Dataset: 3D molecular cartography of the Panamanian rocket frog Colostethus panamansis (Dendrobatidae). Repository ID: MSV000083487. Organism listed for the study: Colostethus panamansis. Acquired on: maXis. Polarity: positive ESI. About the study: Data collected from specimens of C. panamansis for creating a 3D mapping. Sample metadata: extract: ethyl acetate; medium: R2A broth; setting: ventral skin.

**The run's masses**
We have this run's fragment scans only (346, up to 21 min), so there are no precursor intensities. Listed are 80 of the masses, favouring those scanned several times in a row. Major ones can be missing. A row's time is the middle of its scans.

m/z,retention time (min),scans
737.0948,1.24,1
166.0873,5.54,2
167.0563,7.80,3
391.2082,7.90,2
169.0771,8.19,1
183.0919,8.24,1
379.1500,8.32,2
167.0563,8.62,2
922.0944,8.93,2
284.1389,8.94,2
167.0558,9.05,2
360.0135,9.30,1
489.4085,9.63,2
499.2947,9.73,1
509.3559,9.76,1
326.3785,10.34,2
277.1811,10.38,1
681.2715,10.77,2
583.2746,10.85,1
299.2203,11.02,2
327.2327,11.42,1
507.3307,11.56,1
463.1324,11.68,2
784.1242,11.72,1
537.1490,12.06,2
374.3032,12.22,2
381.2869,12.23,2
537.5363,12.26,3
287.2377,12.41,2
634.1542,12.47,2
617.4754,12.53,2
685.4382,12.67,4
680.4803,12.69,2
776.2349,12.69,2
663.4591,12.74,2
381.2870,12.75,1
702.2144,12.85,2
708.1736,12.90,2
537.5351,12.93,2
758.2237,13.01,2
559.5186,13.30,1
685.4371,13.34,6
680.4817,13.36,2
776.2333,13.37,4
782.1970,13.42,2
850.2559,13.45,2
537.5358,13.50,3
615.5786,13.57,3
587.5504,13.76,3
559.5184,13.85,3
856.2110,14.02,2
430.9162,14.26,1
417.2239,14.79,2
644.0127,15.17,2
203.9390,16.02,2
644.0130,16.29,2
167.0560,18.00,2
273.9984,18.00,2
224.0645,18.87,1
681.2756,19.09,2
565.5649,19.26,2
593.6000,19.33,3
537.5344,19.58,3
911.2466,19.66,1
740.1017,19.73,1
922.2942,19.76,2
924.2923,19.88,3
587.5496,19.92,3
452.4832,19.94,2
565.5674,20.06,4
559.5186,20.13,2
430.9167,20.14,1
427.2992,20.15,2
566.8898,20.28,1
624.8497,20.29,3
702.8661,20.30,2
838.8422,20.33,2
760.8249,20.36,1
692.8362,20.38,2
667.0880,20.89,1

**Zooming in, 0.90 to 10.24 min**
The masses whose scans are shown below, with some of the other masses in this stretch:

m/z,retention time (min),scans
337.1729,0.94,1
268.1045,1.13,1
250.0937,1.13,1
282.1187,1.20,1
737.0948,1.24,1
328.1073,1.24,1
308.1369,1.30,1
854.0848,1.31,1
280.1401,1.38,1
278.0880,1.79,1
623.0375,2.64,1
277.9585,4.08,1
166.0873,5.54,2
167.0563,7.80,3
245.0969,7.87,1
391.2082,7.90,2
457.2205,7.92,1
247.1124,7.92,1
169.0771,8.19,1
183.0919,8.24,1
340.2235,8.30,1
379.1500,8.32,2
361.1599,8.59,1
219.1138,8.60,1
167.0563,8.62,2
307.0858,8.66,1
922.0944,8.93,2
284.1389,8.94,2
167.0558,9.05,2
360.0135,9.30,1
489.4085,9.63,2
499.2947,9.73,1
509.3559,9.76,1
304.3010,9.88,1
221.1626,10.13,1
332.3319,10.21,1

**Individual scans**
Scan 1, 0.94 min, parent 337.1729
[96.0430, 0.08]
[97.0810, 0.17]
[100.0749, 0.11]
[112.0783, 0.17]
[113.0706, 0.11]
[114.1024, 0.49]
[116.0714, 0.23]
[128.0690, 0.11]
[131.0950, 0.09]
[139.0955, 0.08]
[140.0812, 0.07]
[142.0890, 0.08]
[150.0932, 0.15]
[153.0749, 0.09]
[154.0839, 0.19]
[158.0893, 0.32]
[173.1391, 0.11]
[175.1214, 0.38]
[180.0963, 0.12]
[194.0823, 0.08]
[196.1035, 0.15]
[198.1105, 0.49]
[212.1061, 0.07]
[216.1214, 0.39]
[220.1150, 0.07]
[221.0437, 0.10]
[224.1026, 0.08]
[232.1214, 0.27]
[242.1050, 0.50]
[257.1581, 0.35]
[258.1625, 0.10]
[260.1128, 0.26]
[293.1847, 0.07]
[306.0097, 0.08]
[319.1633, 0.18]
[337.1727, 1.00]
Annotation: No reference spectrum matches. No confident formula. Mass differences fit H2O to 319.1633, CO2 to 293.1847, C6H10O5 to 175.1214. Fragments with one fitting formula: 116.0714 C5H10NO2+.

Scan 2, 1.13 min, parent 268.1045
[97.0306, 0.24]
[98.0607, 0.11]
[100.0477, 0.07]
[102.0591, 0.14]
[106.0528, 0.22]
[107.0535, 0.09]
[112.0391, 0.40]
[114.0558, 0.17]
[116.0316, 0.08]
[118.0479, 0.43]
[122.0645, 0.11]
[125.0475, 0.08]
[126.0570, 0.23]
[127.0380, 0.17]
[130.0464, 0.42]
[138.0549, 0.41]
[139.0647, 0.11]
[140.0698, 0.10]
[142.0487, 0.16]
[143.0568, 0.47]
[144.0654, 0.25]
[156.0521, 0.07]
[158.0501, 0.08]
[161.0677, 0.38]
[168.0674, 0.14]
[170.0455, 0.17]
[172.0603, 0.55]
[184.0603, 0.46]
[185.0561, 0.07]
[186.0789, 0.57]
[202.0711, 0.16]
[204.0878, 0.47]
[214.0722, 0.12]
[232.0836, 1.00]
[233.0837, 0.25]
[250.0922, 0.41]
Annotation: Ion C9H18NO8+, likely [M+H]+ of C9H17NO8; structure open.
Structure candidates for C9H17NO8 [M+H]+, most likely first: Neuraminic acid, NC1C(O)CC(O)(C(=O)O)OC1C(O)C(O)CO 46%; 5-amino-4,6,7,8,9-pentahydroxy-2-oxononanoic acid, NC(C(O)CC(=O)C(=O)O)C(O)C(O)C(O)CO 10%; something else 44%
Fragment ions: m/z 98.0607 C5H8NO+ loss of C4H10O7; m/z 112.0391 C5H6NO2+; m/z 114.0558 C5H8NO2+ loss of C4H10O6; m/z 127.0380 C6H7O3+; m/z 138.0549 C7H8NO2+; m/z 140.0698 C7H10NO2+; m/z 142.0487 C6H8NO3+; m/z 144.0654 C6H10NO3+ loss of C3H8O5; m/z 156.0521 C3H10NO6+ loss of C6H8O2; m/z 168.0674 C8H10NO3+; m/z 170.0455 C7H8NO4+; m/z 172.0603 C7H10NO4+; m/z 184.0603 C8H10NO4+; m/z 202.0711 C8H12NO5+; m/z 204.0878 C8H14NO5+ loss of CH2O2 + H2O; m/z 214.0722 C9H12NO5+ loss of 3 H2O; m/z 232.0836 C9H14NO6+ loss of 2 H2O; m/z 250.0922 C9H16NO7+ loss of H2O

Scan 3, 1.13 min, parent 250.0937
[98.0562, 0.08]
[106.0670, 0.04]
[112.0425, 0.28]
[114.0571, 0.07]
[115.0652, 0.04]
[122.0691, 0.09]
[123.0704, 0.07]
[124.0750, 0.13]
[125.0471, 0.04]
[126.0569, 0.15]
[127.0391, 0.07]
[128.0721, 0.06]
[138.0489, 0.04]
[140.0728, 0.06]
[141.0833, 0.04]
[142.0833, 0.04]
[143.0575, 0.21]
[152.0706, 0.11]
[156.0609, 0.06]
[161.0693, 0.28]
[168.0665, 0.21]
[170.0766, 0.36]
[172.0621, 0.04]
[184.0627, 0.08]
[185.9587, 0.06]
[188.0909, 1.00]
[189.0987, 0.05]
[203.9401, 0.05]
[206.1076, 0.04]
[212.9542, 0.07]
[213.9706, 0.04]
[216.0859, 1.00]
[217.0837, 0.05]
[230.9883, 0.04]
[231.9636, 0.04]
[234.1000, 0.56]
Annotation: Elutes with scan 2, and the two masses fit one molecule, C9H17NO8, as [M+H]+ there and [M+H-H2O]+ here. So this ion is probably C9H16NO7+.

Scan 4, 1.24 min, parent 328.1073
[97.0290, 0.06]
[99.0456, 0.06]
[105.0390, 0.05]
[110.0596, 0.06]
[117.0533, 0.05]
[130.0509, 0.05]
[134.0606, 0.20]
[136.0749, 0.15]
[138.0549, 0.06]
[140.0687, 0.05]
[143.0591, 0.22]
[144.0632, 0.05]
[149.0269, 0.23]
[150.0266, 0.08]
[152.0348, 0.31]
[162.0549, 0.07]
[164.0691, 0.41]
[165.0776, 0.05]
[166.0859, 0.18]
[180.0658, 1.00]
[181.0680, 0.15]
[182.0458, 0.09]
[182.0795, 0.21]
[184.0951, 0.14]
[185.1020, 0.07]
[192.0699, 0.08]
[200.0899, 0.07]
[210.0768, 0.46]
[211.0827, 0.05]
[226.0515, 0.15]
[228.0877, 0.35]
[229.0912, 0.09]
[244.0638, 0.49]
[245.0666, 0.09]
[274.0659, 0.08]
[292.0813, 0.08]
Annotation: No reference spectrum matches. Formula candidates: C11H22NO8S+ 0.13. Fragments with one fitting formula: 117.0533 C5H9O3+.

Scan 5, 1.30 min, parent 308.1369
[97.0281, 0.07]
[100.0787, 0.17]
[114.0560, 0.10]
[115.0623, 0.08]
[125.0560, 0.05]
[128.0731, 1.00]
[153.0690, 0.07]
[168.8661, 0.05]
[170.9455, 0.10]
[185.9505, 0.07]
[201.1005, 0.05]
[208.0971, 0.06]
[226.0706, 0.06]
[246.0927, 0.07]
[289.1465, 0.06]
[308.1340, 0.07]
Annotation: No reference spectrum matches. No confident formula. Mass differences fit C6H12O6 to 128.0731. Fragments with one fitting formula: 114.0560 C5H8NO2+.

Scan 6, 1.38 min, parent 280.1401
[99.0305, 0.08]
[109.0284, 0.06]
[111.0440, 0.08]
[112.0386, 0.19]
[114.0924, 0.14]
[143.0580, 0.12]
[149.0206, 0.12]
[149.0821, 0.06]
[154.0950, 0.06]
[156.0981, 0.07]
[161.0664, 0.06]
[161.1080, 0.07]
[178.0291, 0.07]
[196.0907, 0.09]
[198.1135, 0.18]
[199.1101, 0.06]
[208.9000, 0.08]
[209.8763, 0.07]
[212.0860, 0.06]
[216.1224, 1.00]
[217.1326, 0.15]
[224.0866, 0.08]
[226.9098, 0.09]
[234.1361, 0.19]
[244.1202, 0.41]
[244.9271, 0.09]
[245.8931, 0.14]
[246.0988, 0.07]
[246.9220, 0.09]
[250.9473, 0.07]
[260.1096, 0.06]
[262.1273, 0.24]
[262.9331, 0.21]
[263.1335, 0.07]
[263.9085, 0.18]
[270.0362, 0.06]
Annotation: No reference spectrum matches. Formula candidates: C11H22NO7+ 0.84. If right, neutral C11H21NO7, [M+H]+. If C11H22NO7+: assigned product ions: 262.1273 C11H20NO6+, 246.0988 C10H16NO6+, 244.1202 C11H18NO5+, 234.1361 C10H20NO5+, 216.1224 C10H18NO4+, 198.1135 C10H16NO3+, 149.0821 C6H13O4+, 114.0924 C6H12NO+, 112.0386 C5H6NO2+, 111.0440 C6H7O2+, 109.0284 C6H5O2+. Mass differences fit H2O to 262.1273, 2 H2O to 244.1202, CH2O2 to 234.1361, CH2O2 + H2O to 216.1224.

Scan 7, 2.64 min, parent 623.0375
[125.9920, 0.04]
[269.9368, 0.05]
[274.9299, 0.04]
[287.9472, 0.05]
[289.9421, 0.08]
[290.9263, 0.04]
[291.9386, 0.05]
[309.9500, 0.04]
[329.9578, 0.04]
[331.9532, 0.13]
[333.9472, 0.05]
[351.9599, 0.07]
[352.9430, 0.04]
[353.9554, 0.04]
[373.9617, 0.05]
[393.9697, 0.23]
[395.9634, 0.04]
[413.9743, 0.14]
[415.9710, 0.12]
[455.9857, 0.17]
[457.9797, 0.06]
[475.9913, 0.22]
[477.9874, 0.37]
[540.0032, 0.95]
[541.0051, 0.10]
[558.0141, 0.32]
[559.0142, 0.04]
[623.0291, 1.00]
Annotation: Likely inorganic or metal-containing ion. A better scan would help confirm this.

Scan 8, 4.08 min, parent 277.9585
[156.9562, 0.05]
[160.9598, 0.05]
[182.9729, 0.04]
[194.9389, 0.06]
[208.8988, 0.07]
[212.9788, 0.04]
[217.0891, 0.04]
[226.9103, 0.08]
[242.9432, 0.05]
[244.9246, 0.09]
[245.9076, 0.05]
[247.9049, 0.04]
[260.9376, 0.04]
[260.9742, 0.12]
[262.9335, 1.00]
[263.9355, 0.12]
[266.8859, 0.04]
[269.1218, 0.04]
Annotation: Likely inorganic or metal-containing ion.

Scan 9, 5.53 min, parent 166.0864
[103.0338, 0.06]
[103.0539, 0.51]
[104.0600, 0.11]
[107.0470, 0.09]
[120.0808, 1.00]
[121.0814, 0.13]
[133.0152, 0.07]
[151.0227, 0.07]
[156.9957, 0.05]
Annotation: Ion C9H12NO2+, likely [M+H]+ of C9H11NO2; structure open. A better scan would help confirm this.
Structure candidates for C9H11NO2 [M+H]+, most likely first: Phenylalanine, NC(Cc1ccccc1)C(=O)O 24%; something else 76%
Fragment ions: m/z 103.0539 C8H7+ loss of CH5NO2; m/z 120.0808 C8H10N+ loss of CH2O2

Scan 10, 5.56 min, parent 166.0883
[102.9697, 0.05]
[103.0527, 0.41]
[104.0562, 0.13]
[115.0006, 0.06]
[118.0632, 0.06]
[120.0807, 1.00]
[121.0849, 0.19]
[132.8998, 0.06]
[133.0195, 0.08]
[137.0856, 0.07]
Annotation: Best ion formula, uncertain: C9H12NO2+. A better scan would help confirm this.
Structure candidates for C9H11NO2 [M+H]+, most likely first: Phenylalanine, NC(Cc1ccccc1)C(=O)O 19%; something else 81%
Fragment ions: m/z 103.0527 C8H7+ loss of CH5NO2; m/z 120.0807 C8H10N+ loss of CH2O2

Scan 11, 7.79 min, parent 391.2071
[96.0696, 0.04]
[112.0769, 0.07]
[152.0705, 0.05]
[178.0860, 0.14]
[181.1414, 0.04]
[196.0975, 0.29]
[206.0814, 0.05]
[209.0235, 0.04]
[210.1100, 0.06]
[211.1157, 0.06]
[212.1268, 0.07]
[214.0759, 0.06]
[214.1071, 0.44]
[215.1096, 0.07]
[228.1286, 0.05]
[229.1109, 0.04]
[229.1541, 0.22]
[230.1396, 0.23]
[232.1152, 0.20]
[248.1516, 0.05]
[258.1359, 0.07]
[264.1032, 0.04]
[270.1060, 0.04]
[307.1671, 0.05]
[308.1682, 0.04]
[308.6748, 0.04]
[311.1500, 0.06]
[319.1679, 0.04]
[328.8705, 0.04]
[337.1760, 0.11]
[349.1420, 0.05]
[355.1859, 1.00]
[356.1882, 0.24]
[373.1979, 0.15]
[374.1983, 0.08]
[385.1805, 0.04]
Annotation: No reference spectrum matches. Formula candidates: C17H31N2O8+ 0.64. If right, neutral C17H30N2O8, [M+H]+. If C17H31N2O8+: assigned product ions: 373.1979 C17H29N2O7+, 355.1859 C17H27N2O6+, 337.1760 C17H25N2O5+, 319.1679 C17H23N2O4+, 311.1500 C16H23O6+, 307.1671 C16H23N2O4+, 232.1152 C10H18NO5+, 230.1396 C11H20NO4+, 229.1541 C11H21N2O3+, 214.1071 C10H16NO4+, 212.1268 C11H18NO3+, 211.1157 C8H19O6+, 206.0814 C11H12NO3+, 196.0975 C10H14NO3+, 178.0860 C10H12NO2+, 152.0705 C8H10NO2+, 112.0769 C6H10NO+. Mass differences fit H2O to 373.1979, 2 H2O to 355.1859, 3 H2O to 337.1760, C6H10O5 to 229.1541.

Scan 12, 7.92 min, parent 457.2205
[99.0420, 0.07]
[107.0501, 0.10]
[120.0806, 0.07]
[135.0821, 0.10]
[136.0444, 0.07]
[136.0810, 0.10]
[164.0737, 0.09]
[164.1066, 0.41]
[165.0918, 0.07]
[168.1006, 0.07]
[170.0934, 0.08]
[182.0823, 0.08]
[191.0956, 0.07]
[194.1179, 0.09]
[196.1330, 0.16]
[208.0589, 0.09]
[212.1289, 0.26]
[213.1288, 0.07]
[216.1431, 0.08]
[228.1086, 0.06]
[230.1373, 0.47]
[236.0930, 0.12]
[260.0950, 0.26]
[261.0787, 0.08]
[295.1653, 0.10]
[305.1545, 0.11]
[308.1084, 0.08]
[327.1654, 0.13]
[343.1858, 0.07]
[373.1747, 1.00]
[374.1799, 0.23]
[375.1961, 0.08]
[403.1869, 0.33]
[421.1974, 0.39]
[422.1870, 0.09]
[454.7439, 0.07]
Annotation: Ion C21H33N2O9+, likely [M+H]+ of C21H32N2O9; structure open.
Fragment ions: m/z 107.0501 C7H7O+; m/z 120.0806 C8H10N+; m/z 135.0821 C9H11O+; m/z 164.1066 C10H14NO+; m/z 165.0918 C10H13O2+; m/z 168.1006 C9H14NO2+; m/z 182.0823 C9H12NO3+; m/z 194.1179 C11H16NO2+; m/z 196.1330 C11H18NO2+; m/z 208.0589 C10H10NO4+; m/z 212.1289 C11H18NO3+; m/z 213.1288 C15H17O+; m/z 228.1086 C7H18NO7+; m/z 230.1373 C11H20NO4+; m/z 236.0930 C12H14NO4+; m/z 260.0950 C7H18NO9+ loss of C14H15N; m/z 295.1653 C15H23N2O4+ loss of C6H10O5; m/z 327.1654 C13H27O9+ loss of C8H6N2; m/z 343.1858 C16H27N2O6+ loss of C5H6O3; m/z 373.1747 C20H25N2O5+; m/z 403.1869 C21H27N2O6+ loss of 3 H2O; m/z 421.1974 C21H29N2O7+ loss of 2 H2O

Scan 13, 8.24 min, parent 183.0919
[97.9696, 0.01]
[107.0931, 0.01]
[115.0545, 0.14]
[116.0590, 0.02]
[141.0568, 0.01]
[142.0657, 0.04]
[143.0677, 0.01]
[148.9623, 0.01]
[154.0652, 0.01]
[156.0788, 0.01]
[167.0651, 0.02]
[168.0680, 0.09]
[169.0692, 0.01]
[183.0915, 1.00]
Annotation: Tentatively Harman, Cc1nccc2c1[nH]c1ccccc12 (C12H10N2, [M+H]+). Class: Harmala alkaloids.
Structure candidates for C12H10N2 [M+H]+, most likely first: Harman, Cc1nccc2c1[nH]c1ccccc12 61%; something else 39%
Fragment ions: m/z 115.0545 C9H7+ loss of C3H4N2; m/z 142.0657 C10H8N+ loss of C2H3N; m/z 154.0652 C11H8N+ loss of CH3N; m/z 183.0915 C12H11N2+ (precursor)

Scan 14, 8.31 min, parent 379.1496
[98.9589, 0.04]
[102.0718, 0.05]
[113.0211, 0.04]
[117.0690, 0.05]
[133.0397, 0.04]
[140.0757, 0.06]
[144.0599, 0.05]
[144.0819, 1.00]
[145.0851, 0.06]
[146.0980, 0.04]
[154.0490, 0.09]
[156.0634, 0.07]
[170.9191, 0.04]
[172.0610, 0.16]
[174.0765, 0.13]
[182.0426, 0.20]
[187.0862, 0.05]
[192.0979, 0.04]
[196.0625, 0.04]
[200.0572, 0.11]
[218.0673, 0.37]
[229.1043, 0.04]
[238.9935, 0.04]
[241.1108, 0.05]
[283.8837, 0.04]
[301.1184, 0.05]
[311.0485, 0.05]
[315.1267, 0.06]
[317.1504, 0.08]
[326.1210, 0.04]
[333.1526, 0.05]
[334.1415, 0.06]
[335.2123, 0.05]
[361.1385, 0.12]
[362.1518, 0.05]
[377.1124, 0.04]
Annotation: Ion C18H23N2O7+, likely [M+H]+ of C18H22N2O7; structure open.
Fragment ions: m/z 117.0690 C9H9+; m/z 144.0819 C10H10N+; m/z 146.0980 C10H12N+; m/z 154.0490 C7H8NO3+; m/z 172.0610 C7H10NO4+; m/z 174.0765 C7H12NO4+; m/z 187.0862 C11H11N2O+ loss of C7H12O6; m/z 200.0572 C8H10NO5+ loss of C10H13NO2; m/z 218.0673 C8H12NO6+ loss of C10H11NO; m/z 229.1043 C6H17N2O7+ loss of C12H6; m/z 301.1184 C16H17N2O4+ loss of C2H6O3; m/z 317.1504 C17H21N2O4+ loss of CH2O3; m/z 361.1385 C18H21N2O6+ loss of H2O

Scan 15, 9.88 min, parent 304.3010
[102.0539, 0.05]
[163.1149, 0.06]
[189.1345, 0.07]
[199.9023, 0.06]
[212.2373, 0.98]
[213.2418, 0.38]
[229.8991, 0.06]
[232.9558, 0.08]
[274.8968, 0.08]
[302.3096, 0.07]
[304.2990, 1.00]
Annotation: Best ion formula, uncertain: C21H38N+. Class: Benzene and substituted derivatives.
Fragment ions: m/z 212.2373 C14H30N+ loss of C7H8; m/z 304.2990 C21H38N+ (precursor)

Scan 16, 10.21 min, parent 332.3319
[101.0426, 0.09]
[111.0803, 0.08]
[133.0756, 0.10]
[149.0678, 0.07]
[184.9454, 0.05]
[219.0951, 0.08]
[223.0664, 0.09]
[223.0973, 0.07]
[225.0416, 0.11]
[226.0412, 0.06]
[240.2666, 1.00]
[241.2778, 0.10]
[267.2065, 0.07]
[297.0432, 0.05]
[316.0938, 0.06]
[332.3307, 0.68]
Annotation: [M]+ of C23H42N; probably Benzyl-dimethyl-tetradecylammonium, CCCCCCCCCCCCCC[N+](C)(C)Cc1ccccc1 or a near isomer.
Structure candidates for C23H42N [M]+, most likely first: Benzyl-dimethyl-tetradecylammonium, CCCCCCCCCCCCCC[N+](C)(C)Cc1ccccc1 36%; something else 64%
Fragment ions: m/z 240.2666 C16H34N+ loss of C7H8; m/z 332.3307 C23H42N+ (precursor)

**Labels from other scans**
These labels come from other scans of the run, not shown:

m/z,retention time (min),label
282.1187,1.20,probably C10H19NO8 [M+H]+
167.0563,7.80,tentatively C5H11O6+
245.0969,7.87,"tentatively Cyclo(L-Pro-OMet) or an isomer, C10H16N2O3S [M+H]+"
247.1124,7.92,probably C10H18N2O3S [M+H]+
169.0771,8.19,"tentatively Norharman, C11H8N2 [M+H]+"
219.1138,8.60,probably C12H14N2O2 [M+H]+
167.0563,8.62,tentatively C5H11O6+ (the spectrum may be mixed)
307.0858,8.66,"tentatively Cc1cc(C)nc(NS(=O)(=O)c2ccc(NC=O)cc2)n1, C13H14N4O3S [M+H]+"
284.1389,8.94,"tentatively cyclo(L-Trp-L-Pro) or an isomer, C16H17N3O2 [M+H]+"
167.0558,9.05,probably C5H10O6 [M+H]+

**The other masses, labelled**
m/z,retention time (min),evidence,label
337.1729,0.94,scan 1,unknown
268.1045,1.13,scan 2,probably C9H17NO8 [M+H]+
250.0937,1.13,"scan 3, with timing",probably [M+H-H2O]+ of the molecule that gives 268.1045 (C9H17NO8)
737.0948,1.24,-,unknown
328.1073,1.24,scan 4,unknown
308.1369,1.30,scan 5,unknown
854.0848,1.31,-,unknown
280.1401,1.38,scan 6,unknown
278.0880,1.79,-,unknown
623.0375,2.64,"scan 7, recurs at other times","probably an inorganic or metal-containing ion (perhaps background, or a peak's tail)"
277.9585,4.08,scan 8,probably an inorganic or metal-containing ion
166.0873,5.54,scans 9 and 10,probably C9H11NO2 [M+H]+
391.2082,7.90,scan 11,unknown
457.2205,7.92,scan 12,probably C21H32N2O9 [M+H]+
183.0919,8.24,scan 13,"tentatively Harman, C12H10N2 [M+H]+"
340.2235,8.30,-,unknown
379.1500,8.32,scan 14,probably C18H22N2O7 [M+H]+
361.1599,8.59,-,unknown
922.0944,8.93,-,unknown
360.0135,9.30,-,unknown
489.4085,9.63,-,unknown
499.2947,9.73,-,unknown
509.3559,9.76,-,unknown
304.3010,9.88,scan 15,tentatively C21H38N+
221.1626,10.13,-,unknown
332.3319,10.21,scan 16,"likely Benzyl-dimethyl-tetradecylammonium or an isomer, C23H42N [M]+, usually a lab contaminant"

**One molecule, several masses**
- At 1.13 min, 2 masses probably come from one molecule, C9H17NO8: 268.1045 [M+H]+ and 250.0937 [M+H-H2O]+.